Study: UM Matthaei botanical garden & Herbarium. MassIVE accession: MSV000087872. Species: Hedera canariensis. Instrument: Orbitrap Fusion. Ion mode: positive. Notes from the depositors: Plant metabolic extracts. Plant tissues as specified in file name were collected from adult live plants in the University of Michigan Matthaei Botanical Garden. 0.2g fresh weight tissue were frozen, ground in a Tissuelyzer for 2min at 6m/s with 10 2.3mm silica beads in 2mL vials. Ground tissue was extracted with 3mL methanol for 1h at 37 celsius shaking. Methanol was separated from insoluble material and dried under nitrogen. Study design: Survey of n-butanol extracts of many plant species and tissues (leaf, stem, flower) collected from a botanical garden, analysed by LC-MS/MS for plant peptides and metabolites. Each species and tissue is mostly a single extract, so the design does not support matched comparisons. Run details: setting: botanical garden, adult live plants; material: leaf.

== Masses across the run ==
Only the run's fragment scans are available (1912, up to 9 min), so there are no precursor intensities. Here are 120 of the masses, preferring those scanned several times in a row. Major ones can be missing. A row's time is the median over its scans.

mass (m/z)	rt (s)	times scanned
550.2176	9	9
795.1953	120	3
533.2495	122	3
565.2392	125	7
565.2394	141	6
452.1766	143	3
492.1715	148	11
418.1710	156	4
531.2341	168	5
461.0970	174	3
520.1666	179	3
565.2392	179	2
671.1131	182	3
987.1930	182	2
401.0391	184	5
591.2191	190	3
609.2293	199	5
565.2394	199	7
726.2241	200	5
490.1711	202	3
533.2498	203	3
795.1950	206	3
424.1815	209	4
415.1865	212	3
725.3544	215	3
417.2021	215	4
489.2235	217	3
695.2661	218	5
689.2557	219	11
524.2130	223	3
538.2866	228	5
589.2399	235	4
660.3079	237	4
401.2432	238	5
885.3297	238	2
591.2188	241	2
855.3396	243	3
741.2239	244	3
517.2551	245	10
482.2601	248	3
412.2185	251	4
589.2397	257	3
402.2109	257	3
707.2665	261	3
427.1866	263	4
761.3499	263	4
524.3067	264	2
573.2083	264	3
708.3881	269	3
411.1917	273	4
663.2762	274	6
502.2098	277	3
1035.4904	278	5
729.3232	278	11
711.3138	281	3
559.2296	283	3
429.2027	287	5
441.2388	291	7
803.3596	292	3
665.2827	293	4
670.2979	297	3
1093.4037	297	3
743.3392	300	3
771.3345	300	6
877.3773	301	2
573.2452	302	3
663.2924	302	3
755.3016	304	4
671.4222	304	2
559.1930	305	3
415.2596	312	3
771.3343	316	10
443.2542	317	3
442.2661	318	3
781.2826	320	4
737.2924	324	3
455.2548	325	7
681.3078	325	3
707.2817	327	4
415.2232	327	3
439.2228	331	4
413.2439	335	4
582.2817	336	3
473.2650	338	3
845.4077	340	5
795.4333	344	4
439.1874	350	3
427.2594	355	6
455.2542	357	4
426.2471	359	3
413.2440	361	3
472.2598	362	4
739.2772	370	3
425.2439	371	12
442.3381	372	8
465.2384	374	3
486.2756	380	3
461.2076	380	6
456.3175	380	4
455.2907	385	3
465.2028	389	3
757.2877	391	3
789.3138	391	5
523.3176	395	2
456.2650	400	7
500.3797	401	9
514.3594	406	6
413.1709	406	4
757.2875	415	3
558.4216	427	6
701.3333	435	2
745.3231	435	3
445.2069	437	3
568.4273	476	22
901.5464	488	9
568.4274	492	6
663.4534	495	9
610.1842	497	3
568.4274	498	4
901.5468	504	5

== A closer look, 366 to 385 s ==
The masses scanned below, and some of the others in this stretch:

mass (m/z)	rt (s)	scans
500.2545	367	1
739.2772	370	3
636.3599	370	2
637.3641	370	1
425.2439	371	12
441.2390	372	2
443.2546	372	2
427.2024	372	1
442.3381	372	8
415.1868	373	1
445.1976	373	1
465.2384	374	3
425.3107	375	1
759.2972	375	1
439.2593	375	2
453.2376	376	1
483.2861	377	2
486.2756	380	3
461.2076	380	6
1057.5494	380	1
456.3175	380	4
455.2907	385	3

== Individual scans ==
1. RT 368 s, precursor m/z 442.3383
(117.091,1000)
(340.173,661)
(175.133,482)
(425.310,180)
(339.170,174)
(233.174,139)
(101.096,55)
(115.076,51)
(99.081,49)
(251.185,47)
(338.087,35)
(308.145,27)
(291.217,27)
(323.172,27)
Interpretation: Likely PPG (7), CC(O)COC(C)COC(C)COC(C)COC(C)COC(C)COC(C)CO (C21H44O8, [M+NH4]+). Confidence 0.72. Likely class: Organooxygen compounds.
Ranked candidates for C21H44O8 [M+NH4]+:
  PPG (7), CC(O)COC(C)COC(C)COC(C)COC(C)COC(C)COC(C)CO 0.72
  CC(O)COCC(C)OCC(C)OCC(C)OCC(C)OCC(C)OCC(C)O 0.04
  none of these 0.24

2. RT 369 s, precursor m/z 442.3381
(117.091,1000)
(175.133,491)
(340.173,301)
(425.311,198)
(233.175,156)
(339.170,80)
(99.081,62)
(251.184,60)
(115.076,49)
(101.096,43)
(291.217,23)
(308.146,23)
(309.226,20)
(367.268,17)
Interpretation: Likely PPG (7), CC(O)COC(C)COC(C)COC(C)COC(C)COC(C)COC(C)CO (C21H44O8, [M+NH4]+). Confidence 0.74. Likely class: Organooxygen compounds.
Ranked candidates for C21H44O8 [M+NH4]+:
  PPG (7), CC(O)COC(C)COC(C)COC(C)COC(C)COC(C)COC(C)CO 0.74
  CC(O)COCC(C)OCC(C)OCC(C)OCC(C)OCC(C)OCC(C)O 0.04
  none of these 0.22

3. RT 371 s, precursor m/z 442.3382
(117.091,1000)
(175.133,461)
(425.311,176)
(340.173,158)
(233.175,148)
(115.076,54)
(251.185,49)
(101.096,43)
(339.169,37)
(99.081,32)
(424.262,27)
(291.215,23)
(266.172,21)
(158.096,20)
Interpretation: Assigned ions: 175.133 C9H19O3+, 117.091 C6H13O2+. Likely PPG (7), CC(O)COC(C)COC(C)COC(C)COC(C)COC(C)COC(C)CO (C21H44O8, [M+NH4]+). Confidence 0.75. Likely class: Organooxygen compounds.
Ranked candidates for C21H44O8 [M+NH4]+:
  PPG (7), CC(O)COC(C)COC(C)COC(C)COC(C)COC(C)COC(C)CO 0.75
  CC(O)COCC(C)OCC(C)OCC(C)OCC(C)OCC(C)OCC(C)O 0.04
  none of these 0.21

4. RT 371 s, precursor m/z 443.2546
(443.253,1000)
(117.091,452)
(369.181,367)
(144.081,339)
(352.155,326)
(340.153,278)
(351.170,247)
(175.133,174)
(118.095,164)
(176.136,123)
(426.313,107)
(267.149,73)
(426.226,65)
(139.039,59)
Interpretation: Likely formula C25H34N2O5 ([M+H]+, ion C25H35N2O5+). Confidence 0.95.

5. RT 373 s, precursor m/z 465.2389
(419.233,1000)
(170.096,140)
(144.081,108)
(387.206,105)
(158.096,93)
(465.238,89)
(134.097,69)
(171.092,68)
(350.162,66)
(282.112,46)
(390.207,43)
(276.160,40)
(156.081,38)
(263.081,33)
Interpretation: Likely formula C27H32N2O5 ([M+H]+, ion C27H33N2O5+). Confidence 0.94.

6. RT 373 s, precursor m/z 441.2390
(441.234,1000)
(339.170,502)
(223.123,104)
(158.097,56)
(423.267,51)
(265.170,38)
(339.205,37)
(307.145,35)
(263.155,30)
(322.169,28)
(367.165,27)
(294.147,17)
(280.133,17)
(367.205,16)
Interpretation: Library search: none. Candidate ion formulas, none certain: C25H33N2O5+ 0.72. If right, neutral C25H32N2O5, [M+H]+. If C25H33N2O5+: peaks explained: 339.170 C20H23N2O3+, 307.145 C19H19N2O2+, 265.170 C18H21N2+, 263.155 C18H19N2+, 223.123 C15H15N2+, 158.097 C11H12N+.

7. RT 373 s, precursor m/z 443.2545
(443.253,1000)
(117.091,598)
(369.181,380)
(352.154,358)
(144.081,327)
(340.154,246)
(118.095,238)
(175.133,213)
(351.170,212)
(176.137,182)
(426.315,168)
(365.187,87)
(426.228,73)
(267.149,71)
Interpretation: Likely formula C25H34N2O5 ([M+H]+, ion C25H35N2O5+). Confidence 0.93.

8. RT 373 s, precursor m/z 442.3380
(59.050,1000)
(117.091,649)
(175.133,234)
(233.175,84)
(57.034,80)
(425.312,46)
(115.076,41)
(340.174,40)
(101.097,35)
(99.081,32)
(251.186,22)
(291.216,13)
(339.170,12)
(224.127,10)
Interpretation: Likely PPG (7), CC(O)COC(C)COC(C)COC(C)COC(C)COC(C)COC(C)CO (C21H44O8, [M+NH4]+). Confidence 0.86. Likely class: Organooxygen compounds.
Ranked candidates for C21H44O8 [M+NH4]+:
  PPG (7), CC(O)COC(C)COC(C)COC(C)COC(C)COC(C)COC(C)CO 0.86
  CC(O)COCC(C)OCC(C)OCC(C)OCC(C)OCC(C)OCC(C)O 0.03
  none of these 0.11

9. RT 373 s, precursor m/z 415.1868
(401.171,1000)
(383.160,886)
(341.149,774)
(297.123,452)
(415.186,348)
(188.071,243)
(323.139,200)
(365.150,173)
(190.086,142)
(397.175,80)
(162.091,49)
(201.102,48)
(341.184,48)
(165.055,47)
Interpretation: Likely formula C22H26N2O6 ([M+H]+, ion C22H27N2O6+). Confidence 0.88. Likely class: Indoles and derivatives.

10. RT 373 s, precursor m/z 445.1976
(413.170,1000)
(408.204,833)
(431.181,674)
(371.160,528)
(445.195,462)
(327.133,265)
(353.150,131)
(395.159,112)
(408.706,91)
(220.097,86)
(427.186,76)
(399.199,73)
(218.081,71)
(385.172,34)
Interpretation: Assigned product ions: 431.181 C22H27N2O7+, 413.170 C22H25N2O6+, 371.160 C20H23N2O5+, 353.150 C20H21N2O4+, 327.133 C18H19N2O4+, 220.097 C12H14NO3+. Likely formula C23H28N2O7 ([M+H]+, ion C23H29N2O7+). Confidence 0.84. Likely class: Indoles and derivatives.

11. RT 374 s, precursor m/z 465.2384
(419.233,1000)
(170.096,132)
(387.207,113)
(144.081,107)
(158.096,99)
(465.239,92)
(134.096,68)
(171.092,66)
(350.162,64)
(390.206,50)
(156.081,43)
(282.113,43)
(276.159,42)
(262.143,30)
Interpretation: Peaks explained: 419.233 C26H31N2O3+, 170.096 C12H12N+. Likely formula C27H32N2O5 ([M+H]+, ion C27H33N2O5+). Confidence 0.94.

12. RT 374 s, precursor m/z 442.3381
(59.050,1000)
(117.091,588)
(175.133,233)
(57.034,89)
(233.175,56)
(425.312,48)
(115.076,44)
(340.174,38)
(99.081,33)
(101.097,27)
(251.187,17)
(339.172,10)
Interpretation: Likely PPG (7), CC(O)COC(C)COC(C)COC(C)COC(C)COC(C)COC(C)CO (C21H44O8, [M+NH4]+). Confidence 0.86. Likely class: Organooxygen compounds.
Ranked candidates for C21H44O8 [M+NH4]+:
  PPG (7), CC(O)COC(C)COC(C)COC(C)COC(C)COC(C)COC(C)CO 0.86
  CC(O)COCC(C)OCC(C)OCC(C)OCC(C)OCC(C)OCC(C)O 0.03
  none of these 0.11

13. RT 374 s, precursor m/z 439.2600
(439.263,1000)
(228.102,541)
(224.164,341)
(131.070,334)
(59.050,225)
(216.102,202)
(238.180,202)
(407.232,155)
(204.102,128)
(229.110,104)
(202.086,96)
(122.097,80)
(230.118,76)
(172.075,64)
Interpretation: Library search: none. Candidate ion formulas, none certain: C26H35N2O4+ 0.23. By mass alone: 131.070 C6H11O3+, 122.097 C8H12N+.

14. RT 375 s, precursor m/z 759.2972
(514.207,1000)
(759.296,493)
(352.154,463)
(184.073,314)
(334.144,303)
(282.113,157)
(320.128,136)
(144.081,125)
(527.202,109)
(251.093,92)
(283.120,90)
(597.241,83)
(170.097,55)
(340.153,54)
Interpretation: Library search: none. No confident formula. By mass alone: 170.097 C12H12N+, 144.081 C10H10N+.

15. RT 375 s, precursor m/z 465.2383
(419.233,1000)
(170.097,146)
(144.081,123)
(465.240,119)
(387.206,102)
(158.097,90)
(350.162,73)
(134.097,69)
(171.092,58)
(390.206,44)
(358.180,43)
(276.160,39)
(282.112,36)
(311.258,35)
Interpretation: Likely formula C27H32N2O5 ([M+H]+, ion C27H33N2O5+). Confidence 0.95.

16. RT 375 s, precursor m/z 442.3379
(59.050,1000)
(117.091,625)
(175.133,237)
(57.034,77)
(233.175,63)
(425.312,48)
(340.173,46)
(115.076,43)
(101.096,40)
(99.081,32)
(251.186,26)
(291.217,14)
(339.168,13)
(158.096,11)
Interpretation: Likely PPG (7), CC(O)COC(C)COC(C)COC(C)COC(C)COC(C)COC(C)CO (C21H44O8, [M+NH4]+). Confidence 0.86. Likely class: Organooxygen compounds.
Ranked candidates for C21H44O8 [M+NH4]+:
  PPG (7), CC(O)COC(C)COC(C)COC(C)COC(C)COC(C)COC(C)CO 0.86
  CC(O)COCC(C)OCC(C)OCC(C)OCC(C)OCC(C)OCC(C)O 0.03
  none of these 0.11

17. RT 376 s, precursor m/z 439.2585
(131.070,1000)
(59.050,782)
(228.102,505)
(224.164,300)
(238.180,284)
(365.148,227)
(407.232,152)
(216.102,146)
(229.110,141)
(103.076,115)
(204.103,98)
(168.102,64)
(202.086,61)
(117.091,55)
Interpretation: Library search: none. No confident formula. Neutral losses: CH4O to 407.232. By mass alone: 168.102 C9H14NO2+, 131.070 C6H11O3+, 117.091 C6H13O2+, 103.076 C5H11O2+.

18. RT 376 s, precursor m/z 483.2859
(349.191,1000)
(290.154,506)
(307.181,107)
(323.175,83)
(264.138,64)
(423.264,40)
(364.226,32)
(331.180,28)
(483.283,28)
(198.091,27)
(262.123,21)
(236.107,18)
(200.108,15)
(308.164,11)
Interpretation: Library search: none. Candidate ion formulas, none certain: C28H39N2O5+ 0.85.

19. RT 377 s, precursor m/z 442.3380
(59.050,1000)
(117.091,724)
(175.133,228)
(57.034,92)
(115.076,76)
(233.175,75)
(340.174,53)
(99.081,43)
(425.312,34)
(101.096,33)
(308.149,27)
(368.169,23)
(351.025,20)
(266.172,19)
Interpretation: Likely PPG (7), CC(O)COC(C)COC(C)COC(C)COC(C)COC(C)COC(C)CO (C21H44O8, [M+NH4]+). Confidence 0.86. Likely class: Organooxygen compounds.
Ranked candidates for C21H44O8 [M+NH4]+:
  PPG (7), CC(O)COC(C)COC(C)COC(C)COC(C)COC(C)COC(C)CO 0.86
  CC(O)COCC(C)OCC(C)OCC(C)OCC(C)OCC(C)OCC(C)O 0.03
  none of these 0.11

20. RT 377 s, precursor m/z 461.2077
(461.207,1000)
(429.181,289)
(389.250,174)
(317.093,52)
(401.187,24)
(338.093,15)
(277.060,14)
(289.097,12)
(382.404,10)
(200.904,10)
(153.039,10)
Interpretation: Best ion formula, uncertain: C27H29N2O5+. Confidence 0.71.

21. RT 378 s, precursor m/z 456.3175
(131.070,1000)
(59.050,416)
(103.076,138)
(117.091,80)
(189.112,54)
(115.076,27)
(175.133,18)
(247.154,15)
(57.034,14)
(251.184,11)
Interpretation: Likely formula C21H42O9 ([M+NH4]+, ion C21H46NO9+). Confidence 0.99. Likely class: Organooxygen compounds.
Ranked candidates for C21H42O9 [M+NH4]+:
  CC(O)COC(C)COC(C)COC(C)COC(C)COC(C)COC(C)C(=O)O (in silico) 0.15
  CC(O)COC(C)COC(C)COC(C)COC(C)COC(C)COCCC(=O)O 0.05
  none of these 0.80

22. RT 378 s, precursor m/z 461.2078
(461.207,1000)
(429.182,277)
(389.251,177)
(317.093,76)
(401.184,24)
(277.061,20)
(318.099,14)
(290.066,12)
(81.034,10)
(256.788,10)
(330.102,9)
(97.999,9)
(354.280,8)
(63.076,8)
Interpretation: Assigned ions: 429.182 C26H25N2O4+, 317.093 C19H13N2O3+, 277.061 C16H9N2O3+. Best ion formula, uncertain: C27H29N2O5+. Confidence 0.71.

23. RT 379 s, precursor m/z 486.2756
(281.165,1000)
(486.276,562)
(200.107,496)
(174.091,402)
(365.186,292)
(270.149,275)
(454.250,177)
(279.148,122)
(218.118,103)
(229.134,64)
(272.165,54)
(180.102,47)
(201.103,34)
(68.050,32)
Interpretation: Likely formula C30H35N3O3 ([M+H]+, ion C30H36N3O3+). Confidence 0.84.

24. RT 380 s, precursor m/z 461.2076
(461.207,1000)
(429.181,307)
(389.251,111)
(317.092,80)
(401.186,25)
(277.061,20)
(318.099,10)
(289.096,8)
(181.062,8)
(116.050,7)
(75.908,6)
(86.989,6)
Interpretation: Best ion formula, uncertain: C27H29N2O5+. Confidence 0.71.

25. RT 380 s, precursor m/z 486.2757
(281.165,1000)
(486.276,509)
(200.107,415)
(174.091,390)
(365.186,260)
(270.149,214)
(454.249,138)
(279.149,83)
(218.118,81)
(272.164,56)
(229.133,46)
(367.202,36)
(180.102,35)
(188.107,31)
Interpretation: Likely formula C30H35N3O3 ([M+H]+, ion C30H36N3O3+). Confidence 0.84.

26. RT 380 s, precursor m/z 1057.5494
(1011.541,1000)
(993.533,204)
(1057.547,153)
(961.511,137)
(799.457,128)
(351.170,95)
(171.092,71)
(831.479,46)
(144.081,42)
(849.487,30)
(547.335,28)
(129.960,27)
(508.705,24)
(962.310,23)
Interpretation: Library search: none. No confident formula. Neutral losses: CH2O2 + H2O to 993.533. By mass alone: 171.092 C11H11N2+.

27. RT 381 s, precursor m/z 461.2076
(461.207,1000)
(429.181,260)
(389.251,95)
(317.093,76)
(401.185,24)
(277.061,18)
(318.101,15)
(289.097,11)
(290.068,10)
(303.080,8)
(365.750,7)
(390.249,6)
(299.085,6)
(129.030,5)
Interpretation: Best ion formula, uncertain: C27H29N2O5+. Confidence 0.71.

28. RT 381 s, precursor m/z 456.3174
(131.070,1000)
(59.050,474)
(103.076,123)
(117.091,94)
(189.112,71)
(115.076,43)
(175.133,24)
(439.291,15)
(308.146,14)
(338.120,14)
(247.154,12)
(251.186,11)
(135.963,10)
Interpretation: Likely formula C21H42O9 ([M+NH4]+, ion C21H46NO9+). Confidence 0.99. Likely class: Organooxygen compounds.
Ranked candidates for C21H42O9 [M+NH4]+:
  CC(O)COC(C)COC(C)COC(C)COC(C)COC(C)COC(C)C(=O)O (in silico) 0.15
  CC(O)COC(C)COC(C)COC(C)COC(C)COC(C)COCCC(=O)O 0.05
  none of these 0.80

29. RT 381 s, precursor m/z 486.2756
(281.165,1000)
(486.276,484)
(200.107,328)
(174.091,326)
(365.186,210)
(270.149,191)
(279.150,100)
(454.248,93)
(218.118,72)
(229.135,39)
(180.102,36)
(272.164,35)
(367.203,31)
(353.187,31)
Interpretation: Likely formula C30H35N3O3 ([M+H]+, ion C30H36N3O3+). Confidence 0.84.

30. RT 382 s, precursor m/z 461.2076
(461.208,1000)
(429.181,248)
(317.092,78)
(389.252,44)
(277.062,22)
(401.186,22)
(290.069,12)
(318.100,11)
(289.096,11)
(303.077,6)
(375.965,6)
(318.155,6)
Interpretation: Best ion formula, uncertain: C27H29N2O5+. Confidence 0.71.

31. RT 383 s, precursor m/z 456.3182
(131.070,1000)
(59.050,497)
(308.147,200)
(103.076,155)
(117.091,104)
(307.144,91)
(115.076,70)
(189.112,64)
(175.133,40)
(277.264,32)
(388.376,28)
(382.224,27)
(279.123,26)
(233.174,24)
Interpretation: Likely formula C21H42O9 ([M+NH4]+, ion C21H46NO9+). Confidence 0.98.
Ranked candidates for C21H42O9 [M+NH4]+:
  CC(O)COC(C)COC(C)COC(C)COC(C)COC(C)COC(C)C(=O)O (in silico) 0.15
  CC(O)COC(C)COC(C)COC(C)COC(C)COC(C)COCCC(=O)O 0.05
  none of these 0.80

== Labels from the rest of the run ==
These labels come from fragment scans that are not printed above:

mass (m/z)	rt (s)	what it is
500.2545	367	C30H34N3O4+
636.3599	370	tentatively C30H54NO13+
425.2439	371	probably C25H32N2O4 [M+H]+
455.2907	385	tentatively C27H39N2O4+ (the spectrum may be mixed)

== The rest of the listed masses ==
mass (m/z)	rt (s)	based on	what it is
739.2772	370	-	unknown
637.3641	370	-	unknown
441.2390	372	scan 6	unknown
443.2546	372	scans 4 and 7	probably C25H34N2O5 [M+H]+
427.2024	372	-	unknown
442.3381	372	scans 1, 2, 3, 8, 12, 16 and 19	likely PPG (7), C21H44O8 [M+NH4]+, usually a lab contaminant
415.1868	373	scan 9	probably C22H26N2O6 [M+H]+
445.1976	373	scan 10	probably C23H28N2O7 [M+H]+
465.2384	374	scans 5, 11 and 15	probably C27H32N2O5 [M+H]+
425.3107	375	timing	probably [M+H]+ of the molecule that gives 442.3381 (likely PPG (7)), usually a lab contaminant
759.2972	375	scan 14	unknown
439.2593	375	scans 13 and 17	unknown
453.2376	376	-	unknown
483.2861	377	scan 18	unknown
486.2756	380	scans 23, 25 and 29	probably C30H35N3O3 [M+H]+
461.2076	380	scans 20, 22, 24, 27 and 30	tentatively C27H29N2O5+
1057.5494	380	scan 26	unknown
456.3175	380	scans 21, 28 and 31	probably C21H42O9 [M+NH4]+

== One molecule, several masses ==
- At 372 s, 2 masses probably come from one molecule, likely PPG (7) (C21H44O8), usually a lab contaminant: 442.3381 [M+NH4]+ and 425.3107 [M+H]+.